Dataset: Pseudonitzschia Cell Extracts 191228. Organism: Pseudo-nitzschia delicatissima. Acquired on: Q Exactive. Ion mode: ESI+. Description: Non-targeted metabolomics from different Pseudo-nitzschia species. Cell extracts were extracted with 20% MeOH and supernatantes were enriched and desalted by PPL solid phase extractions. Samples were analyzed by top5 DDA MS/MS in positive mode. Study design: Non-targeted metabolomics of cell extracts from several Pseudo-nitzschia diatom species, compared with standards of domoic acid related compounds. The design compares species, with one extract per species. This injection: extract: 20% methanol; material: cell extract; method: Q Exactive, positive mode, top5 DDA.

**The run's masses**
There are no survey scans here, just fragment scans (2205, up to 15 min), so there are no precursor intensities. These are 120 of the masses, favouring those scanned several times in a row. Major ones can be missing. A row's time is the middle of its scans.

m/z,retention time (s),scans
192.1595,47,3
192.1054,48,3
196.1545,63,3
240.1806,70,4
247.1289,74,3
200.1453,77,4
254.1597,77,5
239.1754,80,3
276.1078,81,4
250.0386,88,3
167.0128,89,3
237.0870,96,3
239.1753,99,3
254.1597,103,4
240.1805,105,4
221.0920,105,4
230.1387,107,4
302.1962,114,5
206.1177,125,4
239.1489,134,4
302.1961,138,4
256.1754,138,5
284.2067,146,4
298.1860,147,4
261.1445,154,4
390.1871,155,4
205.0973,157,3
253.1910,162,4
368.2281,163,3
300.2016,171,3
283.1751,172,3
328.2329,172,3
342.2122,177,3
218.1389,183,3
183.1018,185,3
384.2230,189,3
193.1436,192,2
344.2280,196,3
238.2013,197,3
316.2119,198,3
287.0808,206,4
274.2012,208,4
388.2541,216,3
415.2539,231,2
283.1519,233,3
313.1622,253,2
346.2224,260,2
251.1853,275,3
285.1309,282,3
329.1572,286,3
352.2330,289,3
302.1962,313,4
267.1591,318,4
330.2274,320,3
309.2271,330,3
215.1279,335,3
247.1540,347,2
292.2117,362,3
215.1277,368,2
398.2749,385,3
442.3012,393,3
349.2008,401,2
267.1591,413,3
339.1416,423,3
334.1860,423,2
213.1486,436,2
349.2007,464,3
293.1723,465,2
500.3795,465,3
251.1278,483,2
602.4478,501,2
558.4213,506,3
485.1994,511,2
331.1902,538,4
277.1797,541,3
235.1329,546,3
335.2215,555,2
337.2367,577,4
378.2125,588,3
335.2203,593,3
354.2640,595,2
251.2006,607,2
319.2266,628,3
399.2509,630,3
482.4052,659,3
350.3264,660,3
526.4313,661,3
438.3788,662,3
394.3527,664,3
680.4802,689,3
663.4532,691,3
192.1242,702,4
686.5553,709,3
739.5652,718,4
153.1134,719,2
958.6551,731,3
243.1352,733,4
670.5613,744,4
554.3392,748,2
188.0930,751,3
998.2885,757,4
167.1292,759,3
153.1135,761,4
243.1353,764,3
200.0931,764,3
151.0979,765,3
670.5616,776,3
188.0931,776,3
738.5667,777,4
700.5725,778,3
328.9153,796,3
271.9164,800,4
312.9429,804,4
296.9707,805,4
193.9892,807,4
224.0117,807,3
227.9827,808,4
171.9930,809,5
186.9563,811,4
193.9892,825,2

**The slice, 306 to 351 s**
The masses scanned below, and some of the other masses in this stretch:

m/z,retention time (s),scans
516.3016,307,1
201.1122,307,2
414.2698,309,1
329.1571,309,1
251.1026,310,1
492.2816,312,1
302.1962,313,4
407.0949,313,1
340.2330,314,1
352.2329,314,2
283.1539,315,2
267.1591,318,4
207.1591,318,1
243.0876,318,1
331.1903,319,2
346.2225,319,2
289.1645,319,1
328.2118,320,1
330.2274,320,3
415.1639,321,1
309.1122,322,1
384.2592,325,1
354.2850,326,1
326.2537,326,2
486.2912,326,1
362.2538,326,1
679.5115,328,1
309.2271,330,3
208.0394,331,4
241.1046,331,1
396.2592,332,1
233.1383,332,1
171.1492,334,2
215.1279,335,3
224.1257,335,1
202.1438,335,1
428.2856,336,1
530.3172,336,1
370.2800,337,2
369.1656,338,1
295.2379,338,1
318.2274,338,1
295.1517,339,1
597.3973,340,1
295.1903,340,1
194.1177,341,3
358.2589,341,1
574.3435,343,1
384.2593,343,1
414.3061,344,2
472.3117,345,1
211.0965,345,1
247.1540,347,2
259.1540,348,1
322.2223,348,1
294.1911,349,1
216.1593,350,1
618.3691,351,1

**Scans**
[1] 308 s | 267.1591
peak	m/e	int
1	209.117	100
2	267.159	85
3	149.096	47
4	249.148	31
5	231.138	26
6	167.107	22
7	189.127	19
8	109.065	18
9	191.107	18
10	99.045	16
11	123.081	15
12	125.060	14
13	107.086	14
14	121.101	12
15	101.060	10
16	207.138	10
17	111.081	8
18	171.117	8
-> Composition C15H23O4+; not identified further. Estimated probability 1.00.
Peak formulas, by exact mass: 99.045 C5H7O2+ (loss of C10H16O2); 101.060 C5H9O2+ (loss of C10H14O2); 107.086 C8H11+ (loss of C7H12O4); 109.065 C7H9O+ (loss of C8H14O3); 111.081 C7H11O+ (loss of C8H12O3); 121.101 C9H13+ (loss of C6H10O4); 123.081 C8H11O+ (loss of C7H12O3); 125.060 C7H9O2+ (loss of C8H14O2); 149.096 C10H13O+ (loss of C5H10O3); 167.107 C10H15O2+ (loss of C5H8O2); 171.117 C13H15+; 189.127 C13H17O+ (loss of C2H6O3); 191.107 C12H15O2+ (loss of C3H8O2); 207.138 C13H19O2+ (loss of C2H4O2); 209.117 C12H17O3+ (loss of C3H6O); 231.138 C15H19O2+ (loss of 2 H2O); 249.148 C15H21O3+ (loss of H2O); 267.159 C15H23O4+ (precursor)

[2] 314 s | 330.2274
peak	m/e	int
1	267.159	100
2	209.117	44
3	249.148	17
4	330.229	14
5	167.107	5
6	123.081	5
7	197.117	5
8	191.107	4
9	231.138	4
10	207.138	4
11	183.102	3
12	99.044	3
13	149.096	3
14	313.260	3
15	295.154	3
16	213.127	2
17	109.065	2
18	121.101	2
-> Likely Arteether, CCOC1OC2OC3(C)CCC4C(C)CCC(C1C)C24OO3 (C17H28O5, [M+NH4]+). Estimated probability 0.84.
Possible structures for C17H28O5 [M+NH4]+ (probability): 84% Arteether, CCOC1OC2OC3(C)CCC4C(C)CCC(C1C)C24OO3; 16% none of these
Peak formulas, by exact mass: 123.081 C8H11O+; 167.107 C10H15O2+ (loss of C7H17NO3); 197.117 C11H17O3+ (loss of C6H15NO2); 249.148 C15H21O3+; 267.159 C15H23O4+ (piece *C1OC2OC3(C)CCC4C(C)CCC(C1C)C24OO3); 330.229 C17H32NO5+ (precursor)

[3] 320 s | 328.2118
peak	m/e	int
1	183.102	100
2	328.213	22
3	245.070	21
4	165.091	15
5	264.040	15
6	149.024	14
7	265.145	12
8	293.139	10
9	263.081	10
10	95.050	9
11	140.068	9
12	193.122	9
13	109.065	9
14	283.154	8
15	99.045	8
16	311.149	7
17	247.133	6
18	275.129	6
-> Tentative composition C17H30NO5+. Estimated probability 0.68.
Peak formulas, by exact mass: 95.050 C6H7O+; 99.045 C5H7O2+; 109.065 C7H9O+; 149.024 C8H5O3+; 165.091 C10H13O2+ (loss of C7H17NO3); 183.102 C10H15O3+ (loss of C7H15NO2); 193.122 C12H17O2+ (loss of C5H13NO3); 247.133 C15H19O3+; 265.145 C15H21O4+; 283.154 C15H23O5+ (loss of C2H7N); 328.213 C17H30NO5+ (precursor)

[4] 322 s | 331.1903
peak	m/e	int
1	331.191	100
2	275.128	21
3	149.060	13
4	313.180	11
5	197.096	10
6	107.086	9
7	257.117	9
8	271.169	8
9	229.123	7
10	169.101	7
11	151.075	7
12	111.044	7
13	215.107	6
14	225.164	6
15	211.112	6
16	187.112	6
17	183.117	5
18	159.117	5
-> Composition C20H27O4+; not identified further. Estimated probability 0.99.
Peak formulas, by exact mass: 107.086 C8H11+; 111.044 C6H7O2+; 149.060 C9H9O2+ (loss of C11H18O2); 151.075 C9H11O2+ (loss of C11H16O2); 159.117 C12H15+ (loss of C8H12O4); 169.101 C13H13+ (loss of C7H14O4); 183.117 C14H15+ (loss of C6H12O4); 187.112 C13H15O+ (loss of C7H12O3); 197.096 C14H13O+ (loss of C6H14O3); 211.112 C15H15O+ (loss of C5H12O3); 215.107 C14H15O2+ (loss of C6H12O2); 225.164 C17H21+ (loss of C3H6O4); 229.123 C15H17O2+ (loss of C5H10O2); 257.117 C16H17O3+ (loss of C4H10O); 271.169 C18H23O2+ (loss of C2H4O2); 275.128 C16H19O4+ (loss of C4H8); 313.180 C20H25O3+ (loss of H2O); 331.191 C20H27O4+ (precursor)

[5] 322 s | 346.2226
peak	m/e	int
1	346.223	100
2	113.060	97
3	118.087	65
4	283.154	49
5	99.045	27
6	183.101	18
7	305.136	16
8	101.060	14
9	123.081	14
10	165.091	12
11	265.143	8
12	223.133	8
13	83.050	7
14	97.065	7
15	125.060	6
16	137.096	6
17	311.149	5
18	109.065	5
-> Tentative composition C17H32NO6+. Estimated probability 0.79.
Peak formulas, by exact mass: 83.050 C5H7O+; 97.065 C6H9O+; 99.045 C5H7O2+; 101.060 C5H9O2+; 109.065 C7H9O+; 113.060 C6H9O2+; 123.081 C8H11O+; 125.060 C7H9O2+; 137.096 C9H13O+; 165.091 C10H13O2+; 183.101 C10H15O3+ (loss of C7H17NO3); 265.143 C15H21O4+; 283.154 C15H23O5+; 346.223 C17H32NO6+ (precursor)

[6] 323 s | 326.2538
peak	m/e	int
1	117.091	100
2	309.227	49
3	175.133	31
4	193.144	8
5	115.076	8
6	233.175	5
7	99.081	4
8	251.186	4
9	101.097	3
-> [M+NH4]+ of C15H32O6; a weak lead is PPG (5), CC(O)COC(C)COC(C)COC(C)COC(C)CO or something close to it. Estimated probability 0.57.
Possible structures for C15H32O6 [M+NH4]+ (probability): 33% PPG (5), CC(O)COC(C)COC(C)COC(C)COC(C)CO; 22% OCCCOCCCOCCCOCCCOCCCO; 6% CC(O)COCC(C)OCC(C)OCC(C)OCC(C)O (in silico); 4% CC(O)COC(C)COCC(C)OCC(C)OCC(C)O; 3% CC(O)COCC(C)OC(C)COCC(C)OC(C)CO; 32% none of these
Peak formulas, by exact mass: 99.081 C6H11O+; 115.076 C6H11O2+; 117.091 C6H13O2+; 175.133 C9H19O3+; 193.144 C9H21O4+ (loss of C6H15NO2); 233.175 C12H25O4+; 309.227 C15H33O6+ (loss of NH3)

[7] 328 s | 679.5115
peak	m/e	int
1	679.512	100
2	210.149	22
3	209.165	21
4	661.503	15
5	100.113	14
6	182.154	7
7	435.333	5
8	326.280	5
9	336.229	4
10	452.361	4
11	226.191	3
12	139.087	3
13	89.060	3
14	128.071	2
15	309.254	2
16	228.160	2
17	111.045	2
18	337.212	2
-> [M+H]+ of C36H66N6O6; a weak lead is O=C1CCCCC(=O)NCCCCCCNC(=O)CCCCC(=O)NCCCCCCNC(=O)CCCCC(=O)NCCCCCCN1 or something close to it. Estimated probability 0.51.
Possible structures for C36H66N6O6 [M+H]+ (probability): 35% O=C1CCCCC(=O)NCCCCCCNC(=O)CCCCC(=O)NCCCCCCNC(=O)CCCCC(=O)NCCCCCCN1; 65% none of these
Peak formulas, by exact mass: 100.113 C6H14N+; 111.045 C6H7O2+; 128.071 C6H10NO2+; 139.087 C7H11N2O+; 182.154 C11H20NO+; 209.165 C12H21N2O+; 210.149 C12H20NO2+; 226.191 C12H24N3O+; 228.160 C12H22NO3+; 309.254 C18H33N2O2+; 326.280 C18H36N3O2+; 336.229 C18H30N3O3+; 337.212 C18H29N2O4+; 435.333 C24H43N4O3+; 452.361 C24H46N5O3+; 661.503 C36H65N6O5+ (loss of H2O); 679.512 C36H67N6O6+ (precursor)

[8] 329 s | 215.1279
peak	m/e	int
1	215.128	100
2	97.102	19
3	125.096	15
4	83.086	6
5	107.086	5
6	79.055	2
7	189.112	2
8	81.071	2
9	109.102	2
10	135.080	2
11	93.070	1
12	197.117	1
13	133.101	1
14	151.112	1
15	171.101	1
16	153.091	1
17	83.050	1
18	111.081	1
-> Composition C11H19O4+; not identified further. Estimated probability 1.00.
Peak formulas, by exact mass: 79.055 C6H7+ (loss of C5H12O4); 81.071 C6H9+ (loss of C5H10O4); 83.050 C5H7O+ (loss of C6H12O3); 83.086 C6H11+ (loss of C5H8O4); 93.070 C7H9+ (loss of C4H10O4); 97.102 C7H13+ (loss of C4H6O4); 107.086 C8H11+ (loss of C3H8O4); 109.102 C8H13+ (loss of C3H6O4); 111.081 C7H11O+ (loss of C4H8O3); 125.096 C8H13O+ (loss of C3H6O3); 133.101 C10H13+; 135.080 C9H11O+; 151.112 C10H15O+ (loss of CH2O2 + H2O); 153.091 C9H13O2+ (loss of C2H6O2); 171.101 C9H15O3+ (loss of C2H4O); 189.112 C9H17O4+ (loss of C2H2); 197.117 C11H17O3+ (loss of H2O); 215.128 C11H19O4+ (precursor)

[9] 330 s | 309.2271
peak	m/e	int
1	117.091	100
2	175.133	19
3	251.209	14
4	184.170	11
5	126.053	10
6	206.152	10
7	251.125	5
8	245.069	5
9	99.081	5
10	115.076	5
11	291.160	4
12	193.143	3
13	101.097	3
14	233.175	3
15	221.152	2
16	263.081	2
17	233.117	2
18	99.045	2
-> Comes out with scan 6, and together they fit one molecule, C15H32O6, as [M+NH4]+ there and [M+H]+ here. The ion is then C15H33O6+.
Possible structures for C15H32O6 [M+H]+ (probability): 18% PPG (5), CC(O)COC(C)COC(C)COC(C)COC(C)CO; 9% OCCCOCCCOCCCOCCCOCCCO; 5% CC(O)COCC(C)OC(C)COCC(C)OC(C)CO; 68% none of these
Peak formulas, by exact mass: 99.081 C6H11O+; 115.076 C6H11O2+; 117.091 C6H13O2+ (loss of C9H20O4); 175.133 C9H19O3+ (loss of C6H14O3)

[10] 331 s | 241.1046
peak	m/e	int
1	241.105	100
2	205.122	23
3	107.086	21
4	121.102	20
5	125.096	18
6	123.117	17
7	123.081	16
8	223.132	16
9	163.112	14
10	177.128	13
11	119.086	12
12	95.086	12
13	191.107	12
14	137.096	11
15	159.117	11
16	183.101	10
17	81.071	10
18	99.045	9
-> Tentative composition C10H18NaO5+. Estimated probability 0.59.
Peak formulas, by exact mass: 81.071 C6H9+ (loss of C4H9NaO5); 95.086 C7H11+ (loss of C3H7NaO5); 99.045 C5H7O2+ (loss of C5H11NaO3); 107.086 C8H11+; 119.086 C9H11+; 121.102 C9H13+; 123.081 C8H11O+; 123.117 C9H15+ (loss of CH3NaO5); 125.096 C8H13O+ (loss of C2H5NaO4); 137.096 C9H13O+; 183.101 C10H15O3+; 241.105 C10H18NaO5+ (precursor)

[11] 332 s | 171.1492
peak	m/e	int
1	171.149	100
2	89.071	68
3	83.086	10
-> Likely formula C9H18N2O ([M+H]+, ion C9H19N2O+). Estimated probability 0.94.
Possible structures for C9H18N2O [M+H]+ (probability): 8% 2-amino-N-cyclohexylpropanamide, CC(N)C(=O)NC1CCCCC1; 4% 2-(methylamino)-N-(1-methylcyclopentyl)acetamide, CNCC(=O)NC1(C)CCCC1; 4% 1-Cyclohexyl-3-ethylurea, CCNC(=O)NC1CCCCC1; 84% none of these
Peak formulas, by exact mass: 83.086 C6H11+ (loss of C3H8N2O); 89.071 C3H9N2O+ (loss of C6H10); 171.149 C9H19N2O+ (precursor)

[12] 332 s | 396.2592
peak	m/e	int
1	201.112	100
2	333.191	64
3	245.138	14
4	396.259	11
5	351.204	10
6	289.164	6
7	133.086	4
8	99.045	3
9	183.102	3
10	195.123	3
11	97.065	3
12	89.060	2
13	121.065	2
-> Candidate ion formulas, none certain: C18H38NO8+, score 0.81. If C18H38NO8+: assigned product ions: 333.191 C16H29O7+, 201.112 C10H17O4+. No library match.

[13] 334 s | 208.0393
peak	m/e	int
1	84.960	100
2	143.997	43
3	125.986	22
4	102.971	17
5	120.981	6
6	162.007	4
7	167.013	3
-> Likely calcium adduct ion: CaC7H10N3O2+. Estimated probability 0.80.

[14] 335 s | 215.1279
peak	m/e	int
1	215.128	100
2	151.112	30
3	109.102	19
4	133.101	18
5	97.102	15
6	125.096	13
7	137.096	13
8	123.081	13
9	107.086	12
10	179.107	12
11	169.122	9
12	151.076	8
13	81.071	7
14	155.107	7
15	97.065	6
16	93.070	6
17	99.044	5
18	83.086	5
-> Composition C11H19O4+; not identified further. Estimated probability 1.00.
Peak formulas, by exact mass: 81.071 C6H9+ (loss of C5H10O4); 83.086 C6H11+ (loss of C5H8O4); 93.070 C7H9+ (loss of C4H10O4); 97.065 C6H9O+ (loss of C5H10O3); 97.102 C7H13+ (loss of C4H6O4); 99.044 C5H7O2+ (loss of C6H12O2); 107.086 C8H11+ (loss of C3H8O4); 109.102 C8H13+ (loss of C3H6O4); 123.081 C8H11O+ (loss of C3H8O3); 125.096 C8H13O+ (loss of C3H6O3); 133.101 C10H13+; 137.096 C9H13O+ (loss of C2H6O3); 151.076 C9H11O2+; 151.112 C10H15O+ (loss of CH2O2 + H2O); 155.107 C9H15O2+ (loss of C2H4O2); 169.122 C10H17O2+ (loss of CH2O2); 179.107 C11H15O2+ (loss of 2 H2O); 215.128 C11H19O4+ (precursor)

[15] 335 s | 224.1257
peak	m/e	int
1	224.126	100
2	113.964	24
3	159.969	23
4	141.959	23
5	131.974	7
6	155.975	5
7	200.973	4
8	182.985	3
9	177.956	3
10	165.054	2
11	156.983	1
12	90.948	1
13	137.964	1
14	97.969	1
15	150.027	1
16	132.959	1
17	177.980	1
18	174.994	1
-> Composition C10H19NNaO3+; not identified further. Another ion of the same compound would help confirm this.

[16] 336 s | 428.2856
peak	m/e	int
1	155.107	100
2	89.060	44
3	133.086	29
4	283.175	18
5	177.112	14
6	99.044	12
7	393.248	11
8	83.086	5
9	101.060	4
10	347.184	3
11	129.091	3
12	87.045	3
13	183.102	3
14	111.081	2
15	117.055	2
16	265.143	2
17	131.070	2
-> Likely formula C19H38O9 ([M+NH4]+, ion C19H42NO9+). Estimated probability 0.94.
Peak formulas, by exact mass: 83.086 C6H11+; 89.060 C4H9O2+; 99.044 C5H7O2+; 133.086 C6H13O3+; 155.107 C9H15O2+; 177.112 C8H17O4+; 283.175 C12H27O7+ (loss of C7H15NO2); 393.248 C19H37O8+ (loss of H2O + NH3)

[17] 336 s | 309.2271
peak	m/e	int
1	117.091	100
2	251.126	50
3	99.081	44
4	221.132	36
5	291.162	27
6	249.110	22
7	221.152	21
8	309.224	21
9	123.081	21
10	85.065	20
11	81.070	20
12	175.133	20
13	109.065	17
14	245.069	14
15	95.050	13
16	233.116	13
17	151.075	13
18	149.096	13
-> This mass peaks at the same time as that of scan 6, and the two masses fit one molecule, C15H32O6, as [M+NH4]+ there and [M+H]+ here. The ion is then C15H33O6+.
Peak formulas, by exact mass: 81.070 C6H9+; 85.065 C5H9O+; 95.050 C6H7O+; 99.081 C6H11O+; 109.065 C7H9O+; 117.091 C6H13O2+ (loss of C9H20O4); 123.081 C8H11O+; 149.096 C10H13O+; 151.075 C9H11O2+; 175.133 C9H19O3+ (loss of C6H14O3); 309.224 C15H33O6+ (precursor)

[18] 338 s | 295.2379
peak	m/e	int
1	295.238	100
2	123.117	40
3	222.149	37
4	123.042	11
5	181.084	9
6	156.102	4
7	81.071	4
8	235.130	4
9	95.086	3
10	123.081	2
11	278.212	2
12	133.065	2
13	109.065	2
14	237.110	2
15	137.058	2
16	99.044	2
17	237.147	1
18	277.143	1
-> Likely formula C17H30N2O2 ([M+H]+, ion C17H31N2O2+). Estimated probability 0.93.
Possible structures for C17H30N2O2 [M+H]+ (probability): 7% CC1(C)CC(N2C(=O)CC(C(C)(C)C)C2=O)CC(C)(C)N1; 5% CCC(C)C1CC(=O)N(C2CC(C)(C)NC(C)(C)C2)C1=O; 4% CCCCC1CC(=O)N(C2CC(C)(C)NC(C)(C)C2)C1=O; 3% CC(C)CC1CC(=O)N(C2CC(C)(C)NC(C)(C)C2)C1=O; 81% none of these
Peak formulas, by exact mass: 81.071 C6H9+; 95.086 C7H11+; 109.065 C7H9O+ (loss of C10H22N2O); 123.081 C8H11O+ (loss of C9H20N2O); 123.117 C9H15+ (loss of C8H16N2O2); 133.065 C9H9O+; 156.102 C8H14NO2+ (loss of C9H17N); 222.149 C13H20NO2+ (loss of C4H11N); 278.212 C17H28NO2+ (loss of NH3); 295.238 C17H31N2O2+ (precursor)

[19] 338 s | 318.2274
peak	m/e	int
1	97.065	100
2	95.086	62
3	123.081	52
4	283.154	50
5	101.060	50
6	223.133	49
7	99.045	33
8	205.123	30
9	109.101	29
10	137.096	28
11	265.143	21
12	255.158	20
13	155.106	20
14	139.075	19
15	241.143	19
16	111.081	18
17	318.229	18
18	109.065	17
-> Tentative composition C16H32NO5+. The call may need more than this one scan. Estimated probability 0.72.
Peak formulas, by exact mass: 95.086 C7H11+; 97.065 C6H9O+; 99.045 C5H7O2+; 101.060 C5H9O2+; 109.065 C7H9O+; 109.101 C8H13+; 111.081 C7H11O+; 123.081 C8H11O+; 137.096 C9H13O+; 139.075 C8H11O2+; 155.106 C9H15O2+ (loss of C7H17NO3); 205.123 C13H17O2+; 223.133 C13H19O3+; 241.143 C13H21O4+; 318.229 C16H32NO5+ (precursor)

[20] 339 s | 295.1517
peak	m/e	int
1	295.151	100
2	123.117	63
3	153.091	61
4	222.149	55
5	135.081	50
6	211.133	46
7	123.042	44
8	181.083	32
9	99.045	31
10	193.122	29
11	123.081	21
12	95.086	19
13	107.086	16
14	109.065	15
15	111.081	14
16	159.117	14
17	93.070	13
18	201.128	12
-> Tentative composition C14H24NaO5+. Estimated probability 0.60.
Peak formulas, by exact mass: 93.070 C7H9+; 95.086 C7H11+; 99.045 C5H7O2+ (loss of C9H17NaO3); 107.086 C8H11+ (loss of C6H13NaO5); 109.065 C7H9O+ (loss of C7H15NaO4); 111.081 C7H11O+ (loss of C7H13NaO4); 123.042 C5H8NaO2+ (loss of C9H16O3); 123.081 C8H11O+ (loss of C6H13NaO4); 123.117 C9H15+ (loss of C5H9NaO5); 135.081 C9H11O+; 153.091 C9H13O2+ (loss of C5H11NaO3); 159.117 C12H15+; 181.083 C8H14NaO3+ (loss of C6H10O2); 193.122 C12H17O2+; 201.128 C14H17O+; 211.133 C12H19O3+ (loss of C2H5NaO2); 295.151 C14H24NaO5+ (precursor)

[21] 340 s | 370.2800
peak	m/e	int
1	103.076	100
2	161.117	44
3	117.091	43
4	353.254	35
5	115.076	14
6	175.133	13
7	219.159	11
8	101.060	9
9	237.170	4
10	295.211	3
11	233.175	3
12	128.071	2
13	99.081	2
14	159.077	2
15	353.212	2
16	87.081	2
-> Likely formula C17H36O7 ([M+NH4]+, ion C17H40NO7+). Estimated probability 0.98.
Possible structures for C17H36O7 [M+NH4]+ (probability): 7% CC(O)COC(C)COC(C)COC(C)COC(C)COCCO (in silico); 3% OCCCOCCCOCCCOCCCOCCOCCCO (in silico); 90% none of these
Peak formulas, by exact mass: 101.060 C5H9O2+; 103.076 C5H11O2+; 115.076 C6H11O2+; 117.091 C6H13O2+; 161.117 C8H17O3+; 175.133 C9H19O3+; 353.254 C17H37O7+ (loss of NH3)

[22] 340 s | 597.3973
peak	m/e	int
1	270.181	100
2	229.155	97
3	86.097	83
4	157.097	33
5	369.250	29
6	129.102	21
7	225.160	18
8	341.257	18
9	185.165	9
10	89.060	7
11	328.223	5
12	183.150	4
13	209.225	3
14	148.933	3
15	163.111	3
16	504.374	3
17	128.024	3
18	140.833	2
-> Small ions: 157.097 C7H13N2O2+, 129.102 C6H13N2O+, 89.060 C4H9O2+, 86.097 C5H12N+. Possible markers: 86.097 (leucine or isoleucine immonium). Candidate ion formulas, none certain: C29H53N6O7+, score 0.15. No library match.

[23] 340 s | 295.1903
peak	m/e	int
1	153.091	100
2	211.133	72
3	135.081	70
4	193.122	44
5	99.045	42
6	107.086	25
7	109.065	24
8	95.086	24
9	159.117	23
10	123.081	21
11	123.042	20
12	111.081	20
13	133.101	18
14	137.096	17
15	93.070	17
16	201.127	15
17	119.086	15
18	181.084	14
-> Composition C17H27O4+; not identified further. Estimated probability 1.00.
Peak formulas, by exact mass: 93.070 C7H9+; 95.086 C7H11+; 99.045 C5H7O2+ (loss of C12H20O2); 107.086 C8H11+ (loss of C9H16O4); 109.065 C7H9O+ (loss of C10H18O3); 111.081 C7H11O+ (loss of C10H16O3); 119.086 C9H11+ (loss of C8H16O4); 123.081 C8H11O+ (loss of C9H16O3); 133.101 C10H13+ (loss of C7H14O4); 135.081 C9H11O+ (loss of C8H16O3); 137.096 C9H13O+ (loss of C8H14O3); 153.091 C9H13O2+ (loss of C8H14O2); 159.117 C12H15+ (loss of C5H12O4); 193.122 C12H17O2+ (loss of C5H10O2); 201.127 C14H17O+; 211.133 C12H19O3+ (loss of C5H8O)

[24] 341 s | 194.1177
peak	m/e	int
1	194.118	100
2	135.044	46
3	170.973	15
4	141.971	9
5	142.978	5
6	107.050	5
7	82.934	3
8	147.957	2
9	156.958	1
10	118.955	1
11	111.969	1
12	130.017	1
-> Composition C11H16NO2+; not identified further. A better scan would help confirm this. Estimated probability 0.97.
Peak formulas, by exact mass: 107.050 C7H7O+ (loss of C4H9NO); 135.044 C8H7O2+ (loss of C3H9N); 194.118 C11H16NO2+ (precursor)

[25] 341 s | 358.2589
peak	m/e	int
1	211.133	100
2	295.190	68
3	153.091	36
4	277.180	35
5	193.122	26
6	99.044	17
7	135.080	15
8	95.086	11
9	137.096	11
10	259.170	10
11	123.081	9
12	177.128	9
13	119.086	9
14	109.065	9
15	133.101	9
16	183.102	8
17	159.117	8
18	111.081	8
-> Likely formula C19H32O5 ([M+NH4]+, ion C19H36NO5+). Estimated probability 0.84.
Peak formulas, by exact mass: 95.086 C7H11+; 99.044 C5H7O2+; 109.065 C7H9O+; 111.081 C7H11O+; 119.086 C9H11+; 123.081 C8H11O+; 133.101 C10H13+; 135.080 C9H11O+; 137.096 C9H13O+; 153.091 C9H13O2+; 159.117 C12H15+; 177.128 C12H17O+; 183.102 C10H15O3+ (loss of C9H21NO2); 193.122 C12H17O2+; 211.133 C12H19O3+ (loss of C7H17NO2); 259.170 C17H23O2+; 277.180 C17H25O3+; 295.190 C17H27O4+

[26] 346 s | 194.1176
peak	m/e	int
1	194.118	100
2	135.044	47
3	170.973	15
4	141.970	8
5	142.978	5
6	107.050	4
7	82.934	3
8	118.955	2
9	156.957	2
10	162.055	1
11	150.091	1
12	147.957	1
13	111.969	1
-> Composition C11H16NO2+; not identified further. A better scan would help confirm this. Estimated probability 0.97.
Peak formulas, by exact mass: 107.050 C7H7O+ (loss of C4H9NO); 135.044 C8H7O2+ (loss of C3H9N); 194.118 C11H16NO2+ (precursor)

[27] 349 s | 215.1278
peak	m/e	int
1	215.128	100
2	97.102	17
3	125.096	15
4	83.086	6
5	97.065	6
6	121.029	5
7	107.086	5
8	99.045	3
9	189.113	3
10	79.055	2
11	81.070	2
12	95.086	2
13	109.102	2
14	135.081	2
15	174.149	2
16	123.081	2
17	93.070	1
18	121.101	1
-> Composition C11H19O4+; not identified further. Estimated probability 1.00.
Possible structures (probability): 51% Ethylene azelate, O=C1CCCCCCCC(=O)OCCO1 as [M+H]+; 5% 9-(2-hydroxyethoxy)-9-oxononanoic acid, O=C(O)CCCCCCCC(=O)OCCO as [M+H-H2O]+ (in silico); 44% none of these
Peak formulas, by exact mass: 79.055 C6H7+ (loss of C5H12O4); 81.070 C6H9+ (loss of C5H10O4); 83.086 C6H11+ (loss of C5H8O4); 93.070 C7H9+ (loss of C4H10O4); 95.086 C7H11+ (loss of C4H8O4); 97.065 C6H9O+ (loss of C5H10O3); 97.102 C7H13+ (loss of C4H6O4); 99.045 C5H7O2+ (loss of C6H12O2); 107.086 C8H11+ (loss of C3H8O4); 109.102 C8H13+ (loss of C3H6O4); 121.101 C9H13+ (loss of C2H6O4); 123.081 C8H11O+ (loss of C3H8O3); 125.096 C8H13O+ (loss of C3H6O3); 135.081 C9H11O+; 189.113 C9H17O4+ (loss of C2H2); 215.128 C11H19O4+ (precursor)

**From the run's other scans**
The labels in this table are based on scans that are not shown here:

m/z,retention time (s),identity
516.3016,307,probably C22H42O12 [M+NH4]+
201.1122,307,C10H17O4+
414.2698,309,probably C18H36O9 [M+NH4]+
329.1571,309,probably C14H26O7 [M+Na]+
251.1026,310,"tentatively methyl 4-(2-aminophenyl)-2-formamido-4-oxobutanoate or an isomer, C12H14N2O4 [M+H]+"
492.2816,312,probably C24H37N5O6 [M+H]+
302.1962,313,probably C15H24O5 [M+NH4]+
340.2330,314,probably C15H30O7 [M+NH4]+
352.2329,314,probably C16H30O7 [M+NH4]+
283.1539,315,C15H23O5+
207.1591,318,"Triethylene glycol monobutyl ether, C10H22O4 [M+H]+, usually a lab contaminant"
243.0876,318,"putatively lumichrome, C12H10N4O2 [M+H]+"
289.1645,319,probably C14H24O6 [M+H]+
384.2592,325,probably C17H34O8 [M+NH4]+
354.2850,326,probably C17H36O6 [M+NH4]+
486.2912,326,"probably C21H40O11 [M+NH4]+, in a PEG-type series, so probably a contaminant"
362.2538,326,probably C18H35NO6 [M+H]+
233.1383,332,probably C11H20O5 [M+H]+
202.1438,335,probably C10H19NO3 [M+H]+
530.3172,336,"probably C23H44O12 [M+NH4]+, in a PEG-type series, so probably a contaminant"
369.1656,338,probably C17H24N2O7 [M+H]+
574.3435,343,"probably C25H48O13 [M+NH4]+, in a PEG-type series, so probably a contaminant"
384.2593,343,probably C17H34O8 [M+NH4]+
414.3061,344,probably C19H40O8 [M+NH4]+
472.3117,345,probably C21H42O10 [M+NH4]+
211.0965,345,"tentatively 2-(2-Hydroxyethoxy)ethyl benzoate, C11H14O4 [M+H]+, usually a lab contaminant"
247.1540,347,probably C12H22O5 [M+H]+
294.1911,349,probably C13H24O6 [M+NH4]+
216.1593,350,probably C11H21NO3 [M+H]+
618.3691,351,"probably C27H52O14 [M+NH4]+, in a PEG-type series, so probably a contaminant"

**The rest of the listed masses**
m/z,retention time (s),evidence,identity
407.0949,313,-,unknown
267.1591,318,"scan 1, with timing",probably [M+H-H2O]+ of the molecule that gives 302.1962 (C15H24O5)
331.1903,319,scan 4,C20H27O4+
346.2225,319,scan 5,tentatively C17H32NO6+
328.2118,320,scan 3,tentatively C17H30NO5+
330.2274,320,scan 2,"likely Arteether, C17H28O5 [M+NH4]+"
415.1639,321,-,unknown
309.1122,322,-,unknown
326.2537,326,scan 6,"tentatively PPG (5) or an isomer, C15H32O6 [M+NH4]+, usually a lab contaminant"
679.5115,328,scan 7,"tentatively O=C1CCCCC(=O)NCCCCCCNC(=O)CCCCC(=O)NCCCCCCNC(=O)CCCCC(=O)NCCCCCCN1 or an isomer, C36H66N6O6 [M+H]+, usually a lab contaminant"
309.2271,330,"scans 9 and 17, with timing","probably [M+H]+ of the molecule that gives 326.2537 (tentatively PPG (5) or an isomer), usually a lab contaminant"
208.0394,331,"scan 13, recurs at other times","probably a calcium adduct ion (perhaps background, or a peak's tail)"
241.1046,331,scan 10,tentatively C10H18NaO5+
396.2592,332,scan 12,unknown
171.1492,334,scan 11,probably C9H18N2O [M+H]+
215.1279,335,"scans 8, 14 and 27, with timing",probably [M+H-H2O]+ of the molecule that gives 233.1383 (C11H20O5)
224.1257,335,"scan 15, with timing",probably [M+Na]+ of the molecule that gives 202.1438 (C10H19NO3)
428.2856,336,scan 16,probably C19H38O9 [M+NH4]+
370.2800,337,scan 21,probably C17H36O7 [M+NH4]+
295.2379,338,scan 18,probably C17H30N2O2 [M+H]+
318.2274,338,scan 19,tentatively C16H32NO5+
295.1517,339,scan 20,tentatively C14H24NaO5+
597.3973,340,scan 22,unknown
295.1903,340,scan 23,C17H27O4+
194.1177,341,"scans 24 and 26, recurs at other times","probably C11H16NO2+ (perhaps background, or a peak's tail)"
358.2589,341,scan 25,probably C19H32O5 [M+NH4]+
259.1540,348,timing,probably [M+H-H2O]+ of the molecule that gives 294.1911 (C13H24O6)
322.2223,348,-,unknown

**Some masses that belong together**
- At 313 s, 2 masses probably come from one molecule, C15H24O5: 302.1962 [M+NH4]+ and 267.1591 [M+H-H2O]+.
- At 326 s, 2 masses probably come from one molecule, tentatively PPG (5) or an isomer (C15H32O6), usually a lab contaminant: 326.2537 [M+NH4]+ and 309.2271 [M+H]+.
- At 332 s, 2 masses probably come from one molecule, C11H20O5: 233.1383 [M+H]+ and 215.1279 [M+H-H2O]+.
- At 335 s, 2 masses probably come from one molecule, C10H19NO3: 202.1438 [M+H]+ and 224.1257 [M+Na]+.
- At 349 s, 2 masses probably come from one molecule, C13H24O6: 294.1911 [M+NH4]+ and 259.1540 [M+H-H2O]+.